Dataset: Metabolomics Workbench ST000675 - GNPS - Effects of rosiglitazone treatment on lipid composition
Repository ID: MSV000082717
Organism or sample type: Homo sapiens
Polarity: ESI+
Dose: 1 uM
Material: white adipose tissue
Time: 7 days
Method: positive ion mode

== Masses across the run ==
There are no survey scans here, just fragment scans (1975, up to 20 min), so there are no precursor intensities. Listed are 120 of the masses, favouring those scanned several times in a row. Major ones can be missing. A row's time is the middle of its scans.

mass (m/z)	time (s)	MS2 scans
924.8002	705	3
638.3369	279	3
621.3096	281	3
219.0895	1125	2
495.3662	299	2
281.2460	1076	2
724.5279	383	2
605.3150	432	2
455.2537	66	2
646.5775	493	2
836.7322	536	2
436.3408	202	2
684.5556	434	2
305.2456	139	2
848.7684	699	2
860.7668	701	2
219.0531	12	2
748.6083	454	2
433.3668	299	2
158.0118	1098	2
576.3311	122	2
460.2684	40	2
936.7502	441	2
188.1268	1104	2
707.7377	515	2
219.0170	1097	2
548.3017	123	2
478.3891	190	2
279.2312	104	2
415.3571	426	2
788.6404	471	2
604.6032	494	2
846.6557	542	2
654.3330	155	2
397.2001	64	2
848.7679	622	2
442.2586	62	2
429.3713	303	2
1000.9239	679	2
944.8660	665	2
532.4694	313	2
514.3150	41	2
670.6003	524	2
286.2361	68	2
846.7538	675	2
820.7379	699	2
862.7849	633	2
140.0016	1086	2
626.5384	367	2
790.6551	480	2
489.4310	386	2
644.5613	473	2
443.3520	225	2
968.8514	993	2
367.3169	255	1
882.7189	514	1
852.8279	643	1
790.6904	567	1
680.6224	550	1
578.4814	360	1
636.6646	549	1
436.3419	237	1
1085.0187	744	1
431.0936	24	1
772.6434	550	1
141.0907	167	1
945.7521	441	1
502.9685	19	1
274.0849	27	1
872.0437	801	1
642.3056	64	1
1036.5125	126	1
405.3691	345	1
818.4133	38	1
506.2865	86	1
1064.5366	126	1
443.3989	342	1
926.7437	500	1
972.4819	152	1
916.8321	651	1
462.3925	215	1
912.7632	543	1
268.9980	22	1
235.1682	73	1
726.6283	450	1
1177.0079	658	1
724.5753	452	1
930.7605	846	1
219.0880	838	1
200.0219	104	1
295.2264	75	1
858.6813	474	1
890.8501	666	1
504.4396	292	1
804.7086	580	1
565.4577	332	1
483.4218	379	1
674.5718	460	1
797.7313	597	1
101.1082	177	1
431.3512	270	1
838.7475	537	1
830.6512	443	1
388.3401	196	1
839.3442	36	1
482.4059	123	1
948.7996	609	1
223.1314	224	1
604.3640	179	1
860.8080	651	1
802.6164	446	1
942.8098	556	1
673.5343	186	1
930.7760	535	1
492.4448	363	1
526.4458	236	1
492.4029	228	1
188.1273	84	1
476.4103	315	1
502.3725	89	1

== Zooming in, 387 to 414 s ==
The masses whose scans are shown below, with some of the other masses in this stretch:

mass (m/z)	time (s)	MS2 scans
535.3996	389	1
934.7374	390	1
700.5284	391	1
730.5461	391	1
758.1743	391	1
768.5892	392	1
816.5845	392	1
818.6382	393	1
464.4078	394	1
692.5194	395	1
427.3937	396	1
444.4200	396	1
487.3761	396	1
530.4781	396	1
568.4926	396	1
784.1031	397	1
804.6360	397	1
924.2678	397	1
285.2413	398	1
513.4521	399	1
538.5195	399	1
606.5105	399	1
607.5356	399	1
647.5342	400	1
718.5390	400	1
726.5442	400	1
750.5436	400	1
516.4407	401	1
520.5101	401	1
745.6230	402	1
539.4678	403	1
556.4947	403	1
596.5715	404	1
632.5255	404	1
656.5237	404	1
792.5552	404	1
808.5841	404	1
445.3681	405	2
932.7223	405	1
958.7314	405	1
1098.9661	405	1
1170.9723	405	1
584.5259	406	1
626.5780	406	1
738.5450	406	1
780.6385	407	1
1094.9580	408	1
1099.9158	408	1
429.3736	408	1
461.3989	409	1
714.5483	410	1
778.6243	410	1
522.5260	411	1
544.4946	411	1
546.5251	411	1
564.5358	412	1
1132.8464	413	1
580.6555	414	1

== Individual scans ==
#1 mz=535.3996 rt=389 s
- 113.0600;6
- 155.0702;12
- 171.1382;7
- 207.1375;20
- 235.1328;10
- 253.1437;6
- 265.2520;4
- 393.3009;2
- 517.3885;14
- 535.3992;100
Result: Tentative composition C32H55O6+. (p = 0.90).
Annotated peaks:
- 113.0600 = C6H9O2+
- 155.0702 = C8H11O3+
- 171.1382 = C10H19O2+
- 207.1375 = C13H19O2+
- 235.1328 = C14H19O3+
- 253.1437 = C14H21O4+
- 265.2520 = C18H33O+
- 393.3009 = C24H41O4+
- 517.3885 = C32H53O5+ loss of H2O
- 535.3992 = precursor

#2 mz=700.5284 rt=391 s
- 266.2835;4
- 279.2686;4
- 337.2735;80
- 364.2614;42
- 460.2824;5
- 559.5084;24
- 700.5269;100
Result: Tentatively the lipid PE O-34:3 (C39H74NO7P, [M+H]+). (p = 0.58).
Annotated peaks:
- 266.2835 = C18H36N+
- 279.2686 = C19H35O+
- 337.2735 = C21H37O3+
- 460.2824 = C23H43NO6P+
- 559.5084 = C37H67O3+
- 700.5269 = precursor

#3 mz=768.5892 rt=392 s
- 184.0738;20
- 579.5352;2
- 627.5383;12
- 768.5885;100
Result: Probably PC O-36:4, C44H82NO7P, as [M+H]+. (p = 0.81).
Annotated peaks:
- 184.0738 = C5H15NO4P+
- 579.5352 = C37H71O4+
- 627.5383 = C41H71O4+
- 768.5885 = precursor

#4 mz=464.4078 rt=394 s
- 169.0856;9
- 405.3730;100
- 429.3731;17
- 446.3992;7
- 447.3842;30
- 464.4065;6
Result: Ion formula C29H54NO3+; adduct and structure open. (p = 0.99).
Annotated peaks:
- 169.0856 = C9H13O3+
- 405.3730 = C27H49O2+ loss of C2H5NO
- 429.3731 = C29H49O2+ loss of H2O + NH3
- 446.3992 = C29H52NO2+ loss of H2O
- 447.3842 = C29H51O3+ loss of NH3
- 464.4065 = precursor

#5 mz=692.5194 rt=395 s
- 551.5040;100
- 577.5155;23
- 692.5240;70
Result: Lipid: PE 32:0 (C37H74NO8P, [M+H]+). Only the total of carbons and double bonds is known.
Annotated peaks:
- 551.5040 = C35H67O4+
- 692.5240 = precursor

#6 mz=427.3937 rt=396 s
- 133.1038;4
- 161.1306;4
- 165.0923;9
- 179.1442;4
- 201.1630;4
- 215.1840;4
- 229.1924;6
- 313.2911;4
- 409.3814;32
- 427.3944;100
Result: Ion formula C30H51O+; adduct and structure open. (p = 1.00).
Candidates for C30H50O [M+H]+, with the chance of each:
- obtusifoliol, C=C(CCC(C)C1CCC2(C)C3=C(CCC12C)C1(C)CCC(O)C(C)C1CC3)C(C)C (21%)
- Butyrospermol, CC(C)=CCCC(C)C1CCC2(C)C3=CCC4C(C)(C)C(O)CCC4(C)C3CCC12C (5%)
- cycloeucalenol, C=C(CCC(C)C1CCC2(C)C3CCC4C(C)C(O)CCC45CC35CCC12C)C(C)C (4%)
- something else (70%)
Annotated peaks:
- 179.1442 = C12H19O+
- 201.1630 = C15H21+
- 313.2911 = C23H37+
- 409.3814 = C30H49+ loss of H2O
- 427.3944 = precursor

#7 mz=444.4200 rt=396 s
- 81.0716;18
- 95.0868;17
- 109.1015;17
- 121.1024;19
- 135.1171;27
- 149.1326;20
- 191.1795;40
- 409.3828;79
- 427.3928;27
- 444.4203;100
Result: C30H54NO+; most likely C30H50O as [M+NH4]+. No structure assigned. (p = 0.87). Class: Prenol lipids.
Annotated peaks:
- 95.0868 = C7H11+
- 109.1015 = C8H13+
- 121.1024 = C9H13+
- 135.1171 = C10H15+
- 149.1326 = C11H17+
- 191.1795 = C14H23+
- 409.3828 = C30H49+ loss of H2O + NH3
- 427.3928 = C30H51O+ loss of NH3
- 444.4203 = precursor

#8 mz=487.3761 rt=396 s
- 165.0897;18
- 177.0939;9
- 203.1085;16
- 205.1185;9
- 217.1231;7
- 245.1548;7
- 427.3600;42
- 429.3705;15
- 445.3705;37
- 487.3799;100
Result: Ion formula C31H51O4+; adduct and structure open. (p = 1.00).
Annotated peaks:
- 203.1085 = C13H15O2+
- 217.1231 = C14H17O2+
- 245.1548 = C16H21O2+
- 427.3600 = C29H47O2+ loss of C2H4O2
- 429.3705 = C29H49O2+ loss of C2H2O2
- 445.3705 = C29H49O3+ loss of C2H2O
- 487.3799 = precursor

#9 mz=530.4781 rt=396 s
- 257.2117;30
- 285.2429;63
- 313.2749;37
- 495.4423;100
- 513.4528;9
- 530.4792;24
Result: Level 3: DG 28:0 | C31H60O5 | [M+NH4]+. Sum composition; the individual chains are not resolved.
Annotated peaks:
- 257.2117 = C15H29O3+
- 285.2429 = C17H33O3+
- 313.2749 = C19H37O3+
- 495.4423 = C31H59O4+ loss of H2O + NH3
- 513.4528 = C31H61O5+ loss of NH3
- 530.4792 = precursor

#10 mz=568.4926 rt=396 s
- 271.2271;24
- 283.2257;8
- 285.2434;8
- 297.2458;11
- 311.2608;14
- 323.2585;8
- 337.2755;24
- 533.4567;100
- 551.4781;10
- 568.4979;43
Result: Fragments are those of a diacylglycerol. Mass fits DG 31:2, C34H62O5, as [M+NH4]+.
Annotated peaks:
- 271.2271 = C16H31O3+
- 283.2257 = C17H31O3+
- 285.2434 = C17H33O3+
- 323.2585 = C20H35O3+
- 337.2755 = C21H37O3+
- 533.4567 = C34H61O4+ loss of H2O + NH3
- 568.4979 = precursor

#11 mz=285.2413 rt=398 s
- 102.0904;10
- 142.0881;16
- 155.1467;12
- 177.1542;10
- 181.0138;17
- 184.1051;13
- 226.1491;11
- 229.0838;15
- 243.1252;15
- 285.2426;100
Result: Tentative composition C17H33O3+. May be an in-source fragment.

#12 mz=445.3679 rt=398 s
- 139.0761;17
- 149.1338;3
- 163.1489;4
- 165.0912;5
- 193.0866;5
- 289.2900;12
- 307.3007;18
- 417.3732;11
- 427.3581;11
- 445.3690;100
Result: Ion formula C29H49O3+; adduct and structure open. (p = 0.98).
Annotated peaks:
- 139.0761 = C8H11O2+
- 149.1338 = C11H17+
- 163.1489 = C12H19+
- 165.0912 = C10H13O2+
- 193.0866 = C11H13O3+
- 289.2900 = C21H37+
- 307.3007 = C21H39O+
- 417.3732 = C28H49O2+ loss of CO
- 427.3581 = C29H47O2+ loss of H2O
- 445.3690 = precursor

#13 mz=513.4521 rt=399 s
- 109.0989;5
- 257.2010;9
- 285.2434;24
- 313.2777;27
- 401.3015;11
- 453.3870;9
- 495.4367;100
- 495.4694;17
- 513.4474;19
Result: Appears at about the same time as scan 9, and together they fit one molecule, C31H60O5, as [M+NH4]+ there and [M+H]+ here. That would make the ion C31H61O5+.

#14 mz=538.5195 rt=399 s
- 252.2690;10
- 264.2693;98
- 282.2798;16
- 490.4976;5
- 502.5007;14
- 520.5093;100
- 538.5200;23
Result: The fragments point to ceramide: Cer 18:1;O2/16:0, C34H67NO3, [M+H]+. Double-bond positions are not determined.
Annotated peaks:
- 252.2690 = C17H34N+
- 264.2693 = C18H34N+
- 282.2798 = C18H36NO+
- 490.4976 = C33H64NO+ loss of CH4O2
- 502.5007 = C34H64NO+ loss of 2 H2O
- 520.5093 = C34H66NO2+ loss of H2O
- 538.5200 = precursor

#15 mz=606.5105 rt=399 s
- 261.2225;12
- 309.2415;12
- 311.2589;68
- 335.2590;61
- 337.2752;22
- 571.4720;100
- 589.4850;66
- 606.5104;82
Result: Level 3: DG 16:1_18:3 | C37H64O5 | [M+NH4]+. Chain lengths come from the fragments; sn-positions and double-bond positions are open.
Annotated peaks:
- 261.2225 = C18H29O+
- 309.2415 = C19H33O3+
- 311.2589 = C19H35O3+
- 335.2590 = C21H35O3+
- 337.2752 = C21H37O3+
- 571.4720 = C37H63O4+ loss of H2O + NH3
- 589.4850 = C37H65O5+ loss of NH3
- 606.5104 = precursor

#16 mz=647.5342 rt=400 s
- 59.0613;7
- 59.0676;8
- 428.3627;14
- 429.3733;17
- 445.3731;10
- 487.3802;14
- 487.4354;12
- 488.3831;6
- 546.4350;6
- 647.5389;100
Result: Ion formula C39H71N2O5+; adduct and structure open. This ion alone may not settle the call. (p = 0.94).
Annotated peaks:
- 59.0613 = C2H7N2+
- 429.3733 = C29H49O2+
- 487.3802 = C31H51O4+
- 487.4354 = C29H59O5+
- 647.5389 = precursor

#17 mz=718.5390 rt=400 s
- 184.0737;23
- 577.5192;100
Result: Tentative composition C39H77NO8P+. (p = 0.80). Class: Glycerophospholipids.
Annotated peaks:
- 184.0737 = C5H15NO4P+
- 577.5192 = C37H69O4+

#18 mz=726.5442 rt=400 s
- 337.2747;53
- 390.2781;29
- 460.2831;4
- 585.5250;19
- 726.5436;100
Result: [M+H]+ of PE O-36:4, C41H76NO7P. (p = 0.99).
Annotated peaks:
- 337.2747 = C21H37O3+
- 460.2831 = C23H43NO6P+
- 585.5250 = C39H69O3+
- 726.5436 = precursor

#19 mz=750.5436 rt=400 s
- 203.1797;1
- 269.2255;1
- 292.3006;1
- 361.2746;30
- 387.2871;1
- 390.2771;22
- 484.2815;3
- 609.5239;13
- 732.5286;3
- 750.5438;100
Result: C43H77NO7P+; most likely C43H76NO7P as [M+H]+. No structure assigned. (p = 0.99). Class: Glycerophospholipids.
Annotated peaks:
- 203.1797 = C15H23+
- 269.2255 = C20H29+
- 292.3006 = C20H38N+
- 361.2746 = C23H37O3+
- 387.2871 = C25H39O3+
- 484.2815 = C25H43NO6P+
- 732.5286 = C43H75NO6P+ loss of H2O
- 750.5438 = precursor

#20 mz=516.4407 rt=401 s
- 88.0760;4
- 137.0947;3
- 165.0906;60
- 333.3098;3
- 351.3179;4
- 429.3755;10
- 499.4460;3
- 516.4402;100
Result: Tentative composition C33H58NO3+. (p = 0.71). Class: Prenol lipids.
Annotated peaks:
- 88.0760 = C4H10NO+
- 165.0906 = C10H13O2+
- 429.3755 = C29H49O2+ loss of C4H9NO
- 516.4402 = precursor

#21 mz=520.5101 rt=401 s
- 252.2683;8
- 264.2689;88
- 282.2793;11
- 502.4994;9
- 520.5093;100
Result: Comes out with scan 14, and together they fit one molecule, C34H67NO3, as [M+H]+ there and [M+H-H2O]+ here. The ion is then C34H66NO2+.
Annotated peaks:
- 252.2683 = C17H34N+
- 264.2689 = C18H34N+
- 282.2793 = C18H36NO+
- 502.4994 = C34H64NO+ loss of H2O
- 520.5093 = precursor

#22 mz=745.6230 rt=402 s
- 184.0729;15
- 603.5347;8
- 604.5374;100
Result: C42H86N2O6P+; most likely C42H85N2O6P as [M+H]+. No structure assigned. (p = 0.95). Class: Sphingolipids.
Annotated peaks:
- 184.0729 = C5H15NO4P+

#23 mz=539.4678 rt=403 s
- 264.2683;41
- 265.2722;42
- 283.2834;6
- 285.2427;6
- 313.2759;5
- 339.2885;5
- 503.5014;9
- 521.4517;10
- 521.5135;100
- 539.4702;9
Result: Tentative composition C33H63O5+. Some main peaks are unassigned, so the spectrum may be mixed.

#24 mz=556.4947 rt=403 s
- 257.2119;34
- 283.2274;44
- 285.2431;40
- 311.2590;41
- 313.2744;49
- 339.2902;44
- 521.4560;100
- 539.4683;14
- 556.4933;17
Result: DG 30:1, C33H62O5, [M+NH4]+; diacylglycerol by its class-specific fragments.
Annotated peaks:
- 257.2119 = C15H29O3+
- 283.2274 = C17H31O3+
- 285.2431 = C17H33O3+
- 311.2590 = C19H35O3+
- 313.2744 = C19H37O3+
- 339.2902 = C21H39O3+
- 521.4560 = C33H61O4+ loss of H2O + NH3
- 539.4683 = C33H63O5+ loss of NH3
- 556.4933 = precursor

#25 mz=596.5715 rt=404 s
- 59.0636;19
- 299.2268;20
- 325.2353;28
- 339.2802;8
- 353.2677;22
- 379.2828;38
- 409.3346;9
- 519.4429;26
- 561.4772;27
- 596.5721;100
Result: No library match. Formula: undetermined.

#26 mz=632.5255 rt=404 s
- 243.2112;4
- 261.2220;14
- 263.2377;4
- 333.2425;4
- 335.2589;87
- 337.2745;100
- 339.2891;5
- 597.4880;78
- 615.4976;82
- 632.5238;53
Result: The fragments point to diacylglycerol: DG 18:2_18:3, C39H66O5, [M+NH4]+.
Annotated peaks:
- 243.2112 = C18H27+
- 261.2220 = C18H29O+
- 263.2377 = C18H31O+
- 333.2425 = C21H33O3+
- 335.2589 = C21H35O3+
- 337.2745 = C21H37O3+
- 339.2891 = C21H39O3+
- 597.4880 = C39H65O4+ loss of H2O + NH3
- 615.4976 = C39H67O5+ loss of NH3
- 632.5238 = precursor

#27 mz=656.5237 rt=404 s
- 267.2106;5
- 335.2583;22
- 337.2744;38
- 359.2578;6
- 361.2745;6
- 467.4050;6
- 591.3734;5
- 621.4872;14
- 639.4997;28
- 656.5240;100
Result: Lipid: DG 38:7 (C41H66O5, [M+NH4]+). Only the total of carbons and double bonds is known.
Annotated peaks:
- 267.2106 = C20H27+
- 335.2583 = C21H35O3+
- 337.2744 = C21H37O3+
- 359.2578 = C23H35O3+
- 361.2745 = C23H37O3+
- 621.4872 = C41H65O4+ loss of H2O + NH3
- 639.4997 = C41H67O5+ loss of NH3
- 656.5240 = precursor

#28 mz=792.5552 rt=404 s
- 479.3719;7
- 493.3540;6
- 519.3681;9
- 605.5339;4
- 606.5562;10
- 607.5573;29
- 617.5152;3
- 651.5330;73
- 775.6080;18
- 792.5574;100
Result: PE 40:6, C45H78NO8P, [M+H]+; phosphatidylethanolamine by its class-specific fragments. Sum composition; the individual chains are not resolved.
Annotated peaks:
- 479.3719 = C29H51O5+
- 617.5152 = C39H69O5+
- 792.5574 = precursor

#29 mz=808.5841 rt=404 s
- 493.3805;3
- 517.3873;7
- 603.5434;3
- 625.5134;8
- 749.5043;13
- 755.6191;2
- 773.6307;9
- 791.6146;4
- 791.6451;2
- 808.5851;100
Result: Tentative composition C46H83NO8P+.

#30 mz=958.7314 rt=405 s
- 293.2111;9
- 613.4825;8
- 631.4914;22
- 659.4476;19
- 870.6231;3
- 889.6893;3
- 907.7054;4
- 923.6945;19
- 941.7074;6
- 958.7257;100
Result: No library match. Formula: undetermined. Mass differences fit NH3 to 941.7074, H2O + NH3 to 923.6945.

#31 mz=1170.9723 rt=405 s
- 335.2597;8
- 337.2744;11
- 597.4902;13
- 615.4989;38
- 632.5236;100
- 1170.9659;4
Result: Tentative composition C72H132NO10+. This ion alone may not settle the call. Some main peaks are unassigned, so the spectrum may be mixed.

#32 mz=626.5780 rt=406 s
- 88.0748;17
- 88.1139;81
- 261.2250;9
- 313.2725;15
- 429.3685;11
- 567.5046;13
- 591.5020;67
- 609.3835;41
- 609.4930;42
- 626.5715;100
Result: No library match. Formula: undetermined. Mass differences fit C3H9N to 567.5046. Small ions: 88.0748 C4H10NO+.

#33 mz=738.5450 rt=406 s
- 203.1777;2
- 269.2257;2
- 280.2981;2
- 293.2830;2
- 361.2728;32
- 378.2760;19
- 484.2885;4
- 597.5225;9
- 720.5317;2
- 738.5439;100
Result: C42H77NO7P+; most likely C42H76NO7P as [M+H]+. No structure assigned. (p = 0.99). Class: Glycerophospholipids.
Annotated peaks:
- 269.2257 = C20H29+
- 280.2981 = C19H38N+
- 293.2830 = C20H37O+
- 361.2728 = C23H37O3+
- 378.2760 = C19H41NO4P+
- 597.5225 = C40H69O3+
- 720.5317 = C42H75NO6P+ loss of H2O
- 738.5439 = precursor

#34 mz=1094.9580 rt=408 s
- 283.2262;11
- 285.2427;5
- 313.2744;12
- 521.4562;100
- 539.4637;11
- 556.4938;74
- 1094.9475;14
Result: Comes out with scan 24, and together they fit one molecule, C33H62O5, as [M+NH4]+ there and [2M+NH4]+ here. So this ion is probably C66H128NO10+.

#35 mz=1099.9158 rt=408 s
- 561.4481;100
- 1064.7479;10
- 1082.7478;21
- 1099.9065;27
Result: Appears at about the same time as scan 24, and the two masses fit one molecule, C33H62O5, as [M+NH4]+ there and [2M+Na]+ here. So this ion is probably C66H124NaO10+.

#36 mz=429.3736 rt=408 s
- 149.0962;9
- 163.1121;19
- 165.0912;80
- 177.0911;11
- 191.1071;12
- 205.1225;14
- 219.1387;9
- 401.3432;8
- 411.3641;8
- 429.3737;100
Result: Ion formula C29H49O2+; adduct and structure open. (p = 0.99). Class: Prenol lipids. May be an in-source fragment.
Annotated peaks:
- 149.0962 = C10H13O+
- 163.1121 = C11H15O+
- 165.0912 = C10H13O2+
- 177.0911 = C11H13O2+
- 191.1071 = C12H15O2+
- 205.1225 = C13H17O2+
- 219.1387 = C14H19O2+
- 401.3432 = C27H45O2+ loss of C2H4
- 411.3641 = C29H47O+ loss of H2O
- 429.3737 = precursor

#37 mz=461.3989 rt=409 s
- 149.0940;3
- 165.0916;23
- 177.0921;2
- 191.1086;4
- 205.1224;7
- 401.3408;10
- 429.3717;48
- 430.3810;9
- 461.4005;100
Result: C30H53O3+; most likely C30H52O3 as [M+H]+. No structure assigned. (p = 0.91). Class: Prenol lipids.
Candidates for C30H52O3 [M+H]+, with the chance of each:
- COC1Cc2c(C)c(O)c(C)c(C)c2OC1(C)CCCC(C)CCCC(C)CCCC(C)C (25%)
- COCc1c(C)c(C)c(O)c2c1OC(C)(CCCC(C)CCCC(C)CCCC(C)C)CC2 (9%)
- COC12OC(C)(CCCC(C)CCCC(C)CCCC(C)C)CCC1=C(C)C(=O)C(C)=C2C (6%)
- something else (60%)
Annotated peaks:
- 165.0916 = C10H13O2+
- 177.0921 = C11H13O2+
- 191.1086 = C12H15O2+
- 205.1224 = C13H17O2+
- 401.3408 = C27H45O2+ loss of C3H8O
- 429.3717 = C29H49O2+ loss of CH4O
- 461.4005 = precursor

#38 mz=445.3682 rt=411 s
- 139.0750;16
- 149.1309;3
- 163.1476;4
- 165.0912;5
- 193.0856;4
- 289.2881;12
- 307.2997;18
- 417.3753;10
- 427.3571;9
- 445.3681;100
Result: Ion formula C29H49O3+; adduct and structure open. (p = 0.98).
Annotated peaks:
- 139.0750 = C8H11O2+
- 163.1476 = C12H19+
- 165.0912 = C10H13O2+
- 193.0856 = C11H13O3+
- 289.2881 = C21H37+
- 307.2997 = C21H39O+
- 417.3753 = C28H49O2+ loss of CO
- 427.3571 = C29H47O2+ loss of H2O
- 445.3681 = precursor

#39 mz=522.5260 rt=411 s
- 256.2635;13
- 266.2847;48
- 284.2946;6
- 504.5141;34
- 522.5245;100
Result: Ion formula C34H68NO2+; adduct and structure open. (p = 1.00).
Annotated peaks:
- 256.2635 = C16H34NO+
- 266.2847 = C18H36N+
- 284.2946 = C18H38NO+
- 504.5141 = C34H66NO+ loss of H2O
- 522.5245 = precursor

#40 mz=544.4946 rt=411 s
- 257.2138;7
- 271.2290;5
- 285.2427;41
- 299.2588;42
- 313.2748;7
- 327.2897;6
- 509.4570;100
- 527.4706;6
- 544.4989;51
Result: diacylglycerol; DG 14:0_15:0; C32H62O5; [M+NH4]+. Branching and the place of the chain on the backbone are not determined.
Annotated peaks:
- 271.2290 = C16H31O3+
- 285.2427 = C17H33O3+
- 299.2588 = C18H35O3+
- 313.2748 = C19H37O3+
- 327.2897 = C20H39O3+
- 509.4570 = C32H61O4+ loss of H2O + NH3
- 527.4706 = C32H63O5+ loss of NH3
- 544.4989 = precursor

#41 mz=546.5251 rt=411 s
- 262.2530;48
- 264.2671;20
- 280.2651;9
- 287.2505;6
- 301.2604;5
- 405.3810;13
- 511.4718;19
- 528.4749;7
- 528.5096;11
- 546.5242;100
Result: Ion formula C36H68NO2+; adduct and structure open. (p = 1.00).
Annotated peaks:
- 262.2530 = C18H32N+
- 264.2671 = C18H34N+
- 280.2651 = C18H34NO+
- 546.5242 = precursor

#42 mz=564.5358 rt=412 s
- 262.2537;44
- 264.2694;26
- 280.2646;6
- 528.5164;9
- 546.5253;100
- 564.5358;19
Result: Tentatively the lipid Cer 36:2;O2 (C36H69NO3, [M+H]+). (p = 0.58).
Annotated peaks:
- 262.2537 = C18H32N+
- 264.2694 = C18H34N+
- 280.2646 = C18H34NO+
- 528.5164 = C36H66NO+ loss of 2 H2O
- 546.5253 = C36H68NO2+ loss of H2O
- 564.5358 = precursor

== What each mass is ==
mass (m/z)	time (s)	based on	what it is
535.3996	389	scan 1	tentatively C32H55O6+
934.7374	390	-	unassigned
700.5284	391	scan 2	tentatively PE O-34:3, C39H74NO7P [M+H]+
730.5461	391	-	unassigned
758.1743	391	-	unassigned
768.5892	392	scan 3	likely PC O-36:4, C44H82NO7P [M+H]+
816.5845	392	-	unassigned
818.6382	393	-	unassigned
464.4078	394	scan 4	C29H54NO3+
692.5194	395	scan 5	PE 32:0, C37H74NO8P [M+H]+
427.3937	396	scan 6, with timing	probably [M+H]+ of the molecule that gives 444.4200 (C30H50O)
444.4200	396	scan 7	probably C30H50O [M+NH4]+
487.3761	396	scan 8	C31H51O4+
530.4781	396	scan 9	DG 28:0, C31H60O5 [M+NH4]+
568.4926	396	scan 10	DG 31:2, C34H62O5 [M+NH4]+
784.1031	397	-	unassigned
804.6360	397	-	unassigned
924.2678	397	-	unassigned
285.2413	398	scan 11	tentatively C17H33O3+
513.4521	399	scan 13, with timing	probably [M+H]+ of the molecule that gives 530.4781 (DG 28:0)
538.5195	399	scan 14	Cer 18:1;O2/16:0, C34H67NO3 [M+H]+
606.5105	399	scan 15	DG 16:1_18:3, C37H64O5 [M+NH4]+
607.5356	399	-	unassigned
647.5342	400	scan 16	probably C39H71N2O5+
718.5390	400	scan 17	tentatively C39H77NO8P+
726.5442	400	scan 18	PE O-36:4, C41H76NO7P [M+H]+
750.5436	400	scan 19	probably C43H76NO7P [M+H]+
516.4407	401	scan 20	tentatively C33H58NO3+
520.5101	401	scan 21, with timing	probably [M+H-H2O]+ of the molecule that gives 538.5195 (Cer 18:1;O2/16:0)
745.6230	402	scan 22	probably C42H85N2O6P [M+H]+
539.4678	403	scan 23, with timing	probably [M+H]+ of the molecule that gives 556.4947 (DG 30:1)
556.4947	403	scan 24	DG 30:1, C33H62O5 [M+NH4]+
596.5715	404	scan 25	unassigned
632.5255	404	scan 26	DG 18:2_18:3, C39H66O5 [M+NH4]+
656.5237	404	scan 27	DG 38:7, C41H66O5 [M+NH4]+
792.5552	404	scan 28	PE 40:6, C45H78NO8P [M+H]+
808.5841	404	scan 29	tentatively C46H83NO8P+
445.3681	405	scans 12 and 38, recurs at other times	C29H49O3+ (perhaps background, or a peak's tail)
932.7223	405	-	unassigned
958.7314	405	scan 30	unassigned
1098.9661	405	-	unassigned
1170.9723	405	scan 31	tentatively C72H132NO10+ (the spectrum may be mixed)
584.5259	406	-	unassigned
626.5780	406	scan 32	unassigned
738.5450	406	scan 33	probably C42H76NO7P [M+H]+
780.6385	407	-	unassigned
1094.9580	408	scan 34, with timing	probably [2M+NH4]+ of the molecule that gives 556.4947 (DG 30:1)
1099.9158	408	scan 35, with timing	probably [2M+Na]+ of the molecule that gives 556.4947 (DG 30:1)
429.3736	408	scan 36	C29H49O2+
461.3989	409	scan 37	probably C30H52O3 [M+H]+
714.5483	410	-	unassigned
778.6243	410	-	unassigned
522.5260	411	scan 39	C34H68NO2+
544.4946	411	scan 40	DG 14:0_15:0, C32H62O5 [M+NH4]+
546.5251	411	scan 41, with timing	probably [M+H-H2O]+ of the molecule that gives 564.5358 (tentatively Cer 36:2;O2)
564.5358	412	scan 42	tentatively Cer 36:2;O2, C36H69NO3 [M+H]+
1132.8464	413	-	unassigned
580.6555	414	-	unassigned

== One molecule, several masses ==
- At 396 s, 2 masses probably come from one molecule, C30H50O: 444.4200 [M+NH4]+ and 427.3937 [M+H]+.
- At 396 s, 2 masses probably come from one molecule, DG 28:0 (C31H60O5): 530.4781 [M+NH4]+ and 513.4521 [M+H]+.
- At 399 s, 2 masses probably come from one molecule, Cer 18:1;O2/16:0 (C34H67NO3): 538.5195 [M+H]+ and 520.5101 [M+H-H2O]+.
- At 403 s, 4 masses probably come from one molecule, DG 30:1 (C33H62O5): 556.4947 [M+NH4]+, 539.4678 [M+H]+, 1099.9158 [2M+Na]+ and 1094.9580 [2M+NH4]+.
- At 412 s, 2 masses probably come from one molecule, tentatively Cer 36:2;O2 (C36H69NO3): 564.5358 [M+H]+ and 546.5251 [M+H-H2O]+.